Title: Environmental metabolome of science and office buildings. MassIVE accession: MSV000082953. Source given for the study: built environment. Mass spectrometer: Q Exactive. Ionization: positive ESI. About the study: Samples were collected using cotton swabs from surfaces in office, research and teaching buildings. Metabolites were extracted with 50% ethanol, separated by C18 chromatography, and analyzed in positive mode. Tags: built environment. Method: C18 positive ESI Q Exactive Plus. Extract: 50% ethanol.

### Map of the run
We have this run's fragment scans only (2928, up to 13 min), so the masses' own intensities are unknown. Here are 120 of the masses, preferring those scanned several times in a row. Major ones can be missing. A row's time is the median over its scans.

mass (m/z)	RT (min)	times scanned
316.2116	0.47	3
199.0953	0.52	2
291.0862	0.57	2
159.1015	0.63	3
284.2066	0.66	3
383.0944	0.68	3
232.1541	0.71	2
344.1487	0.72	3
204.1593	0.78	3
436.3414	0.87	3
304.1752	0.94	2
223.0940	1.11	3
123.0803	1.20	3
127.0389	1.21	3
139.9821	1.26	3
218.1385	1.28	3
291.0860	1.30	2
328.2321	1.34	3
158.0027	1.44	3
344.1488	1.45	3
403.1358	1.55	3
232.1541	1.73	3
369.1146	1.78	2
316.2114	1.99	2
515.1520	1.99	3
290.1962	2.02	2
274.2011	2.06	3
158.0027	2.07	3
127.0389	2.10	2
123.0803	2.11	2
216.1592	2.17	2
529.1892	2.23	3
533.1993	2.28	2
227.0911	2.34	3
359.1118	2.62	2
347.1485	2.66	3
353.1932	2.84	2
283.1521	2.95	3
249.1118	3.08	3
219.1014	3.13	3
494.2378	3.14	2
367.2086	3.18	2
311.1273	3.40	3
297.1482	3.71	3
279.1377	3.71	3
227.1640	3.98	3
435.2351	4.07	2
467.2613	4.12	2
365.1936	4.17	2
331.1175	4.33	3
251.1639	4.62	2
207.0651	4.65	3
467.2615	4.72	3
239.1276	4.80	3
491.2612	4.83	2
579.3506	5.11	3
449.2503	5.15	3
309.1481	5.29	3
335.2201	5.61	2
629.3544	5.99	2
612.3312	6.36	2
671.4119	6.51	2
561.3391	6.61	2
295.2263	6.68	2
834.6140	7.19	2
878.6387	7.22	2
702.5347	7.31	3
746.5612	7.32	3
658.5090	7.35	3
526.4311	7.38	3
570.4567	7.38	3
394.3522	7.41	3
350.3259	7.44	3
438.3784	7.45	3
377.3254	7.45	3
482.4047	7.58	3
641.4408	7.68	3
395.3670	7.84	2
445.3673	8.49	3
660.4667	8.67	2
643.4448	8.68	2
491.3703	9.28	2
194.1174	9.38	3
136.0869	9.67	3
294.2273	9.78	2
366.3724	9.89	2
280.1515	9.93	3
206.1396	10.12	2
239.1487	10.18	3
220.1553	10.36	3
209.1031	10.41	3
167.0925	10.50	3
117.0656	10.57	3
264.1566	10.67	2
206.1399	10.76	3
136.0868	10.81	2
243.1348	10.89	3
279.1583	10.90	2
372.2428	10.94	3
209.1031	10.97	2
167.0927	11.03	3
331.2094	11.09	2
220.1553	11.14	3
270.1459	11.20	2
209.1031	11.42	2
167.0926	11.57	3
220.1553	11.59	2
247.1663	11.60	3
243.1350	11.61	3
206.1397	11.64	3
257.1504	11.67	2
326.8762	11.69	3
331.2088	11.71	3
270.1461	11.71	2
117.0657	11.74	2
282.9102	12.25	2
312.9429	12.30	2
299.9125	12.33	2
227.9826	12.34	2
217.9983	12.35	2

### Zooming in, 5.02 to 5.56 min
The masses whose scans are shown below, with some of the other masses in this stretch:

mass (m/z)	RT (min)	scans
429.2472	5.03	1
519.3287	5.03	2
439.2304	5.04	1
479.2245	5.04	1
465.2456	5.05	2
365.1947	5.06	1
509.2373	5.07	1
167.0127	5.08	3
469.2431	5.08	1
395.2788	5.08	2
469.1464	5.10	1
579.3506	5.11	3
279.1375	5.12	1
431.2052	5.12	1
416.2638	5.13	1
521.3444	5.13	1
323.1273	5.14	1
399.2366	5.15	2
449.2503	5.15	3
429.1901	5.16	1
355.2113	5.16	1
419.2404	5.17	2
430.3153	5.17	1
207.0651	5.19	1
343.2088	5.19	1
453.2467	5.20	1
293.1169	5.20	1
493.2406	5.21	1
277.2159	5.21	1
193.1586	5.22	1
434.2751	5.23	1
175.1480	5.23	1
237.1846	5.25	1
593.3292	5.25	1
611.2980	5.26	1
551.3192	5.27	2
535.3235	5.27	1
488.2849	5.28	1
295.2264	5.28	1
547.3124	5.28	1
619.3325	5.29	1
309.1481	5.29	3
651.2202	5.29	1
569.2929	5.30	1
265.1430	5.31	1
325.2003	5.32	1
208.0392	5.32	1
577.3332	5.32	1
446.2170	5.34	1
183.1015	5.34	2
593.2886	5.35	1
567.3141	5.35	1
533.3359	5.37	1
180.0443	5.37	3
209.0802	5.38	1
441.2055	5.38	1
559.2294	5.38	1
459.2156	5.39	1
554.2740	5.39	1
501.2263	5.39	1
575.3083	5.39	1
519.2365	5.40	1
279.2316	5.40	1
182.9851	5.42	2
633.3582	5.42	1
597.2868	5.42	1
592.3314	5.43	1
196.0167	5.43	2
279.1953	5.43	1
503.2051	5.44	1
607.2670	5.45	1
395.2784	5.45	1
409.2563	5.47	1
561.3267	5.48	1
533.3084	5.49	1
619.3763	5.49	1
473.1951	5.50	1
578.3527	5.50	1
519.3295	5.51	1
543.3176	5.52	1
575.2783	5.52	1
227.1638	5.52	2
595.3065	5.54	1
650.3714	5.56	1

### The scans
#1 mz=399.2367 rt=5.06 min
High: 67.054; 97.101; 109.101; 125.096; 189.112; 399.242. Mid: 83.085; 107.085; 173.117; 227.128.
Candidate ion formulas, none certain: C21H35O7+, score 0.79. If C21H35O7+: fragments: 227.128 C12H19O4+, 189.112 C9H17O4+, 173.117 C9H17O3+, 125.096 C8H13O+, 109.101 C8H13+, 107.085 C8H11+, 97.101 C7H13+, 83.085 C6H11+, 67.054 C5H7+. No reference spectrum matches. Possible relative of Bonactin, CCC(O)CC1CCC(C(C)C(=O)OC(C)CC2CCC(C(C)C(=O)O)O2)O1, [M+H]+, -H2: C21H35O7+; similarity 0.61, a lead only.

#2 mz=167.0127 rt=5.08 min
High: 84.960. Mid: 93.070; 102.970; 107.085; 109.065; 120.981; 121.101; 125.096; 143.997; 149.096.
Likely inorganic or metal-containing ion. A better scan would help confirm this. (p = 0.78)

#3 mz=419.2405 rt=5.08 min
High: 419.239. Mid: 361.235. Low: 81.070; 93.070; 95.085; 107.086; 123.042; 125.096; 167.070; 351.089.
Ion C22H36NaO6+, likely [M+Na]+ of C22H36O6; structure open. (p = 0.77).
Peaks: 419.239 precursor; 361.235 C20H34NaO4+ (loss of C2H2O2); 167.070 C9H11O3+; 125.096 C8H13O+; 123.042 C5H8NaO2+; 107.086 C8H11+; 95.085 C7H11+; 93.070 C7H9+; 81.070 C6H9+

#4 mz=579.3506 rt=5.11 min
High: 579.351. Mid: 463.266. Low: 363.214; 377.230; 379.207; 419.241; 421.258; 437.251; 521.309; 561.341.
Neutral losses: H2O to 561.341. No confident formula. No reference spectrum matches.

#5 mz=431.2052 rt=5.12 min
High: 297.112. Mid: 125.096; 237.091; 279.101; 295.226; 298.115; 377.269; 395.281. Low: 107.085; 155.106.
Low-mass fragments fit 155.106 C9H15O2+, 125.096 C8H13O+, 107.085 C8H11+. No confident formula. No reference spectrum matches.

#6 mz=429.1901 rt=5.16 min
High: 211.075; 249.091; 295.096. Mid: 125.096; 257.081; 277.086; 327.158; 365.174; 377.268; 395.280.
Composition C24H29O7+; not identified further. (p = 0.96).
Peaks: 365.174 C23H25O4+ (loss of CH2O2 + H2O); 327.158 C20H23O4+ (loss of C4H6O3); 295.096 C18H15O4+ (loss of C6H14O3); 257.081 C15H13O4+ (loss of C9H16O3); 249.091 C17H13O2+ (loss of C7H16O5); 211.075 C14H11O2+; 125.096 C8H13O+

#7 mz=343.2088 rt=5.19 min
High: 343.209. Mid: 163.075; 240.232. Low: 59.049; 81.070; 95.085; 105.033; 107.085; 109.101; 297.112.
Composition C16H32NaO6+; not identified further. Another ion of the same compound would help confirm this. (p = 0.91).
Peaks: 343.209 precursor; 163.075 C10H11O2+; 109.101 C8H13+; 107.085 C8H11+; 105.033 C7H5O+; 95.085 C7H11+; 81.070 C6H9+; 59.049 C3H7O+

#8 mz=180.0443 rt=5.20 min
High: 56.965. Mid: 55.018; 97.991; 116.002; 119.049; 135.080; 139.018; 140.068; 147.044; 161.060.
Low-mass fragments fit 55.018 C3H3O+. No confident formula. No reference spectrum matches.

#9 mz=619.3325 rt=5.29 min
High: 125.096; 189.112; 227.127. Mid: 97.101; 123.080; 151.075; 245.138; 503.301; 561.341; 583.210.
Best ion formula, uncertain: C30H51O13+.
Peaks: 503.301 C29H43O7+; 245.138 C12H21O5+; 227.127 C12H19O4+; 189.112 C9H17O4+; 151.075 C9H11O2+; 125.096 C8H13O+; 123.080 C8H11O+; 97.101 C7H13+

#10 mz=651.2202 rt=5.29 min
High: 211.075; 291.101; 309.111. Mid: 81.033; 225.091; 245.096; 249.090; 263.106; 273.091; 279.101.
Low-mass fragments fit 81.033 C5H5O+. No confident formula. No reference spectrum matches.

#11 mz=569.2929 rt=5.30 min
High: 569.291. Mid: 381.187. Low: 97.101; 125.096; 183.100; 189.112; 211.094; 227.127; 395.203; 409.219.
Best ion formula, uncertain: C27H46NaO11+. (p = 0.64).
Peaks: 569.291 precursor; 409.219 C20H34NaO7+ (loss of C7H12O4); 395.203 C19H32NaO7+ (loss of C8H14O4); 381.187 C18H30NaO7+ (loss of C9H16O4); 227.127 C12H19O4+; 211.094 C9H16NaO4+; 189.112 C9H17O4+; 183.100 C8H16NaO3+; 125.096 C8H13O+; 97.101 C7H13+

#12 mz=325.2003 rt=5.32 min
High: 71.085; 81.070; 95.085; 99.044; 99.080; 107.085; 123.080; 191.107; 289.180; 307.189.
A weak lead: FA 18:4;O3, C18H28O5, [M+H]+. (p = 0.57).
Peaks: 307.189 C18H27O4+ (loss of H2O); 289.180 C18H25O3+ (loss of 2 H2O); 191.107 C12H15O2+ (loss of C6H14O3); 123.080 C8H11O+; 107.085 C8H11+; 99.080 C6H11O+; 99.044 C5H7O2+; 95.085 C7H11+; 81.070 C6H9+; 71.085 C5H11+

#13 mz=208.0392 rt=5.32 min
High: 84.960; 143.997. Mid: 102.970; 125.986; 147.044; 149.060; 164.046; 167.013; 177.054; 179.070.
Reads as calcium adduct ion (CaC7H10N3O2+). A better scan would help confirm this. (p = 0.79)

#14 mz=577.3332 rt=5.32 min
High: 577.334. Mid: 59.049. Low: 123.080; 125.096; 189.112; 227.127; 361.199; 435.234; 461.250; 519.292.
Best ion formula, uncertain: C30H50NaO9+. (p = 0.56).
Peaks: 577.334 precursor; 519.292 C27H44NaO8+ (loss of C3H6O); 461.250 C24H38NaO7+ (loss of C6H12O2); 435.234 C22H36NaO7+ (loss of C8H14O2); 361.199 C19H30NaO5+; 227.127 C12H19O4+; 189.112 C9H17O4+; 125.096 C8H13O+; 123.080 C8H11O+; 59.049 C3H7O+

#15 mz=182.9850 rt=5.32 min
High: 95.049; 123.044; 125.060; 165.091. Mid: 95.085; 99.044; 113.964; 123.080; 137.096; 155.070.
Reads as iron adduct ion (FeC5H7N2O2+). A better scan would help confirm this. (p = 0.92)

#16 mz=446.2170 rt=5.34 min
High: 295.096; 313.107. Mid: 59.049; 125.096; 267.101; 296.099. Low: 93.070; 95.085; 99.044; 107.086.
Low-mass fragments fit 125.096 C8H13O+, 107.086 C8H11+, 99.044 C5H7O2+, 95.085 C7H11+, 93.070 C7H9+, 59.049 C3H7O+. No confident formula. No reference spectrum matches.

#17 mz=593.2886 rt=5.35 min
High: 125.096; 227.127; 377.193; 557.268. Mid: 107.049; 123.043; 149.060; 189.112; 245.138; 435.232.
Neutral losses: 2 H2O to 557.268. Low-mass fragments fit 125.096 C8H13O+, 107.049 C7H7O+. Candidate ion formulas, none certain: C30H45N2O8S+, score 0.13. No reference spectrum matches.

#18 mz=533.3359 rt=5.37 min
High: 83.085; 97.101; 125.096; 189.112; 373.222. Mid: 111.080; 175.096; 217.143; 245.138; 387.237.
Candidate ion formulas, none certain: C25H49N4O6S+, score 0.60; C26H50N2O7P+, score 0.23. If right, neutral C25H48N4O6S, [M+H]+. If C25H49N4O6S+: assigned ions: 245.138 C12H21O5+, 217.143 C11H21O4+, 189.112 C9H17O4+, 175.096 C8H15O4+, 125.096 C8H13O+, 111.080 C7H11O+, 97.101 C7H13+, 83.085 C6H11+. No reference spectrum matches.

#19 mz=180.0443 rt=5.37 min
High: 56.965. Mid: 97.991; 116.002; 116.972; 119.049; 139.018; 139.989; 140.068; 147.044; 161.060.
No confident formula. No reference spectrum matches.

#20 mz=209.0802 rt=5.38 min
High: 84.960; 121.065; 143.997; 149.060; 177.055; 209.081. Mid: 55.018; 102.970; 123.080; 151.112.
Composition C11H13O4+; not identified further. (p = 1.00).
Peaks: 209.081 precursor; 177.055 C10H9O3+ (loss of CH4O); 149.060 C9H9O2+ (loss of C2H4O2); 123.080 C8H11O+ (loss of C3H2O3); 121.065 C8H9O+ (loss of C3H4O3); 55.018 C3H3O+ (loss of C8H10O3)

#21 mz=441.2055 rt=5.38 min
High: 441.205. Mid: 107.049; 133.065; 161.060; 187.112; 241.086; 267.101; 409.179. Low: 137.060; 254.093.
Reads as calcium adduct ion (CaC17H39NO7S+). (p = 0.51)

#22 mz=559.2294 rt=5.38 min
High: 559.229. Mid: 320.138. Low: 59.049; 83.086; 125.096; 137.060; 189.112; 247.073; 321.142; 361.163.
Ion C31H36NaO8+, likely [M+Na]+ of C31H36O8; structure open. Another ion of the same compound would help confirm this. (p = 0.86).
Peaks: 559.229 precursor; 320.138 C19H21NaO3+•; 247.073 C15H12NaO2+; 189.112 C9H17O4+; 137.060 C8H9O2+; 125.096 C8H13O+; 83.086 C6H11+; 59.049 C3H7O+

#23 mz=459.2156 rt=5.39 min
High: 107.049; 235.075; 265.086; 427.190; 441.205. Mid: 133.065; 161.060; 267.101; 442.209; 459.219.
Neutral losses: H2O to 441.205, CH4O to 427.190. Candidate ion formulas, none certain: C29H31O5+, score 0.69; C21H35N2O7S+, score 0.30. If C29H31O5+: peaks explained: 441.205 C29H29O4+, 427.190 C28H27O4+, 267.101 C17H15O3+, 265.086 C17H13O3+, 235.075 C16H11O2+, 161.060 C10H9O2+, 133.065 C9H9O+, 107.049 C7H7O+. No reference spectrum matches.

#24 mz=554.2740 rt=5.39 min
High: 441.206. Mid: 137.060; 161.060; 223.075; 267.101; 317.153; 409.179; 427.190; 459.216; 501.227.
Comes out with scan 22, and the two masses fit one molecule, C31H36O8, as [M+Na]+ there and [M+NH4]+ here. So this ion is probably C31H40NO8+.
Peaks: 501.227 C31H33O6+ (loss of 2 H2O + NH3); 459.216 C29H31O5+; 441.206 C29H29O4+; 427.190 C28H27O4+; 409.179 C28H25O3+; 317.153 C22H21O2+; 267.101 C17H15O3+; 223.075 C15H11O2+; 161.060 C10H9O2+; 137.060 C8H9O2+

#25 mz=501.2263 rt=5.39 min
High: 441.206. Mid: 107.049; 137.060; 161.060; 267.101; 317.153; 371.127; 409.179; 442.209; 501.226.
Ion C31H33O6+, likely [M+H]+ of C31H32O6; structure open. (p = 0.82).
Possible structures for C31H32O6 [M+H]+ (probability): COc1cc(C2Oc3c(ccc4c3C3(CCCC3)Cc3cccc(OC)c3-4)C2COC(C)=O)ccc1O (in silico) 12%; other 88%
Peaks: 501.226 precursor; 441.206 C29H29O4+ (loss of C2H4O2); 409.179 C28H25O3+ (loss of C3H8O3); 371.127 C24H19O4+ (loss of C7H14O2); 317.153 C22H21O2+ (loss of C9H12O4); 267.101 C17H15O3+; 161.060 C10H9O2+; 137.060 C8H9O2+; 107.049 C7H7O+

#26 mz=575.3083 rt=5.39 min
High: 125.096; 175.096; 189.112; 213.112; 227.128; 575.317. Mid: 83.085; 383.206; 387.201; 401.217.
Low-mass fragments fit 125.096 C8H13O+, 83.085 C6H11+. Candidate ion formulas, none certain: C29H43N4O8+, score 0.20. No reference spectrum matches.

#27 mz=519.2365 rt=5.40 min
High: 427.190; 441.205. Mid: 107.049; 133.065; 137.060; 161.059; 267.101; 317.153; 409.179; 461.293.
Best ion formula, uncertain: C31H35O7+. Another ion of the same compound would help confirm this. (p = 0.70).
Peaks: 441.205 C29H29O4+ (loss of C2H6O3); 427.190 C28H27O4+ (loss of C3H8O3); 409.179 C28H25O3+; 317.153 C22H21O2+; 267.101 C17H15O3+; 161.059 C10H9O2+; 137.060 C8H9O2+; 133.065 C9H9O+; 107.049 C7H7O+

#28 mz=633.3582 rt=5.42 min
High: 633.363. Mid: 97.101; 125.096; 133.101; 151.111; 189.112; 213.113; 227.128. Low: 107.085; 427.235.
Low-mass fragments fit 151.111 C10H15O+, 133.101 C10H13+, 125.096 C8H13O+, 107.085 C8H11+, 97.101 C7H13+. Candidate ion formulas, none certain: C30H53N2O12+, score 0.16. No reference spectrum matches.

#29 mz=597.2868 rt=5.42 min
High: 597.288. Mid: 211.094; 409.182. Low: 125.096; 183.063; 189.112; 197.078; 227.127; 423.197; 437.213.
Best ion formula, uncertain: C28H46NaO12+.
Peaks: 597.288 precursor; 437.213 C21H34NaO8+ (loss of C7H12O4); 423.197 C20H32NaO8+ (loss of C8H14O4); 409.182 C19H30NaO8+ (loss of C9H16O4); 227.127 C12H19O4+; 211.094 C9H16NaO4+; 197.078 C8H14NaO4+; 189.112 C9H17O4+; 183.063 C7H12NaO4+; 125.096 C8H13O+

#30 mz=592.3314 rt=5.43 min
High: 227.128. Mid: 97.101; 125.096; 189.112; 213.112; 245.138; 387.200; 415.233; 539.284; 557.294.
Best ion formula, uncertain: C28H50NO12+.
Peaks: 557.294 C28H45O11+ (loss of H2O + NH3); 539.284 C28H43O10+ (loss of 2 H2O + NH3); 415.233 C21H35O8+ (loss of C7H15NO4); 387.200 C19H31O8+; 245.138 C12H21O5+; 227.128 C12H19O4+; 213.112 C11H17O4+; 189.112 C9H17O4+; 125.096 C8H13O+; 97.101 C7H13+

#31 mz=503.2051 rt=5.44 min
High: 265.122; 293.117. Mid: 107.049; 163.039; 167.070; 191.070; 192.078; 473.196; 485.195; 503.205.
Ion C30H31O7+, likely [M+H]+ of C30H30O7; structure open. (p = 0.75).
Peaks: 503.205 precursor; 485.195 C30H29O6+ (loss of H2O); 473.196 C29H29O6+ (loss of CH2O); 293.117 C19H17O3+; 265.122 C18H17O2+; 192.078 C11H12O3+•; 191.070 C11H11O3+; 167.070 C9H11O3+; 163.039 C9H7O3+; 107.049 C7H7O+

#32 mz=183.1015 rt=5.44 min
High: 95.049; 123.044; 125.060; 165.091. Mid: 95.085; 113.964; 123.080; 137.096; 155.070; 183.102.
Composition C10H15O3+; not identified further. (p = 1.00).
Peaks: 183.102 precursor; 165.091 C10H13O2+ (loss of H2O); 155.070 C8H11O3+ (loss of C2H4); 137.096 C9H13O+ (loss of CH2O2); 125.060 C7H9O2+ (loss of C3H6O); 123.080 C8H11O+ (loss of C2H4O2); 123.044 C7H7O2+ (loss of C3H8O); 95.085 C7H11+ (loss of C3H4O3); 95.049 C6H7O+ (loss of C4H8O2)

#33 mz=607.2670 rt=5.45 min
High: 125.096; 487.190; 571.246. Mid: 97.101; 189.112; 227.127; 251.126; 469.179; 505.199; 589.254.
Neutral losses: 2 H2O to 571.246. Low-mass fragments fit 125.096 C8H13O+, 97.101 C7H13+. Candidate ion formulas, none certain: C36H40NaO7+, score 0.36. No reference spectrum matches.

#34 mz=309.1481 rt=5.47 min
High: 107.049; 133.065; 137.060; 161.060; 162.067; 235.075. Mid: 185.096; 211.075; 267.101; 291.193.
Composition C20H21O3+; not identified further. (p = 0.97).
Peaks: 267.101 C17H15O3+ (loss of C3H6); 235.075 C16H11O2+ (loss of C4H10O); 211.075 C14H11O2+ (loss of C6H10O); 185.096 C13H13O+ (loss of C7H8O2); 162.067 C10H10O2+•; 161.060 C10H9O2+ (loss of C10H12O); 137.060 C8H9O2+ (loss of C12H12O); 133.065 C9H9O+ (loss of C11H12O2); 107.049 C7H7O+

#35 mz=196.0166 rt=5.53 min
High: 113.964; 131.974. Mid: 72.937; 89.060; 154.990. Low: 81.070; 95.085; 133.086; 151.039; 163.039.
Reads as iron adduct ion (FeC6H10N3O+). (p = 0.60)

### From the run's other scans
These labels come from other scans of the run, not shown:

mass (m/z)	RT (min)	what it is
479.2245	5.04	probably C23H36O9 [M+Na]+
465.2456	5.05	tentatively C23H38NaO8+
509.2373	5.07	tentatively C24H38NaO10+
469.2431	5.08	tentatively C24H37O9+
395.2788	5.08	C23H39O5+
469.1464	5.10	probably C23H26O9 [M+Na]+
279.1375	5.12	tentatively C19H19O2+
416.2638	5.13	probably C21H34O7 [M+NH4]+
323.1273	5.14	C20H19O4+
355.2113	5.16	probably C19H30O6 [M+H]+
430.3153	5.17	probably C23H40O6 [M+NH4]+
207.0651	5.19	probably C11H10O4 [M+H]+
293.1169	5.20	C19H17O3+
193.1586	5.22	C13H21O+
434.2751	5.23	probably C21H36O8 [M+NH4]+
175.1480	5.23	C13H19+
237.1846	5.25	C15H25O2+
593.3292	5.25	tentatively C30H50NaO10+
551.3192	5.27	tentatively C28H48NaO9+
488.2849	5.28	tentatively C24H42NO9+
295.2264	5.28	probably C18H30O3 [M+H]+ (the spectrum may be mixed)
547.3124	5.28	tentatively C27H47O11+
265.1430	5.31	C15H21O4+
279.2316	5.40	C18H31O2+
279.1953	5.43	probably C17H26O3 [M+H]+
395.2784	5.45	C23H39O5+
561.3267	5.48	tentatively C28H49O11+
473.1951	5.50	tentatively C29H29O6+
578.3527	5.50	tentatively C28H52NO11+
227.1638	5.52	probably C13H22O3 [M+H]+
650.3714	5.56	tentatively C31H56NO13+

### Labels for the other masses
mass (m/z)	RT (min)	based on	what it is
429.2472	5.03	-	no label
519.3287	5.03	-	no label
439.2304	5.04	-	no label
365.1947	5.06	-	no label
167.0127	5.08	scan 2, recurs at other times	probably an inorganic or metal-containing ion (perhaps background, or a peak's tail)
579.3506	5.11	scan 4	no label
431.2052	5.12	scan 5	no label
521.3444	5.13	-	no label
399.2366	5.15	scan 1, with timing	probably [M+H]+ of the molecule that gives 416.2638 (C21H34O7)
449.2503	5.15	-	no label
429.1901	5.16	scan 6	C24H29O7+
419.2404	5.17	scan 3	probably C22H36O6 [M+Na]+
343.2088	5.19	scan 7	probably C16H32NaO6+
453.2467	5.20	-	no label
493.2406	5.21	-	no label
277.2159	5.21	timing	probably [M+H-H2O]+ of the molecule that gives 295.2264 (C18H30O3)
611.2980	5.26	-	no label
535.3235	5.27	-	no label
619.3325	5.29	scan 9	tentatively C30H51O13+
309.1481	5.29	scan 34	C20H21O3+
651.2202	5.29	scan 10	no label
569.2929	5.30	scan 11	tentatively C27H46NaO11+
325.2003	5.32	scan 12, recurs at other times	tentatively FA 18:4;O3, C18H28O5 [M+H]+ (perhaps background, or a peak's tail)
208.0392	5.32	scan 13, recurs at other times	probably a calcium adduct ion (perhaps background, or a peak's tail)
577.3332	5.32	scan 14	tentatively C30H50NaO9+
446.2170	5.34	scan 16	no label
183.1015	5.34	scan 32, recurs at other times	C10H15O3+ (perhaps background, or a peak's tail)
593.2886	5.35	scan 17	no label
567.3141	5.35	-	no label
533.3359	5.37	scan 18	no label
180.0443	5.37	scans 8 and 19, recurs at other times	no label (perhaps background, or a peak's tail)
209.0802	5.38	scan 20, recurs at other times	C11H13O4+ (perhaps background, or a peak's tail)
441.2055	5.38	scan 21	probably a calcium adduct ion
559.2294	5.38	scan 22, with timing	probably [M+Na]+ of the molecule that gives 554.2740 (C31H36O8)
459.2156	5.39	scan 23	no label
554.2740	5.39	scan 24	probably C31H36O8 [M+NH4]+
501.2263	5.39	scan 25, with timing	probably [M+H-2H2O]+ of the molecule that gives 554.2740 (C31H36O8)
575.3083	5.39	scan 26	no label
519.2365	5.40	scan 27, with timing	probably [M+H-H2O]+ of the molecule that gives 554.2740 (C31H36O8)
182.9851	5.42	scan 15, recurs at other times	probably an iron adduct ion (perhaps background, or a peak's tail)
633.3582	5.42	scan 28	no label
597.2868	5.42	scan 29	tentatively C28H46NaO12+
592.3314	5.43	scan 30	tentatively C28H50NO12+
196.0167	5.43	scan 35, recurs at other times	probably an iron adduct ion (perhaps background, or a peak's tail)
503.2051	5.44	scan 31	probably C30H30O7 [M+H]+
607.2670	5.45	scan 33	no label
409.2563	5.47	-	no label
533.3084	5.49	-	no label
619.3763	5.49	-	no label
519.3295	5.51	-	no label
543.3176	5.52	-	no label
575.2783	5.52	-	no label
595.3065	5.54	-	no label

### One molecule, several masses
- At 5.13 min, 2 masses probably come from one molecule, C21H34O7: 416.2638 [M+NH4]+ and 399.2366 [M+H]+.
- At 5.28 min, 2 masses probably come from one molecule, C18H30O3: 295.2264 [M+H]+ and 277.2159 [M+H-H2O]+.
- At 5.39 min, 4 masses probably come from one molecule, C31H36O8: 554.2740 [M+NH4]+, 559.2294 [M+Na]+, 519.2365 [M+H-H2O]+ and 501.2263 [M+H-2H2O]+.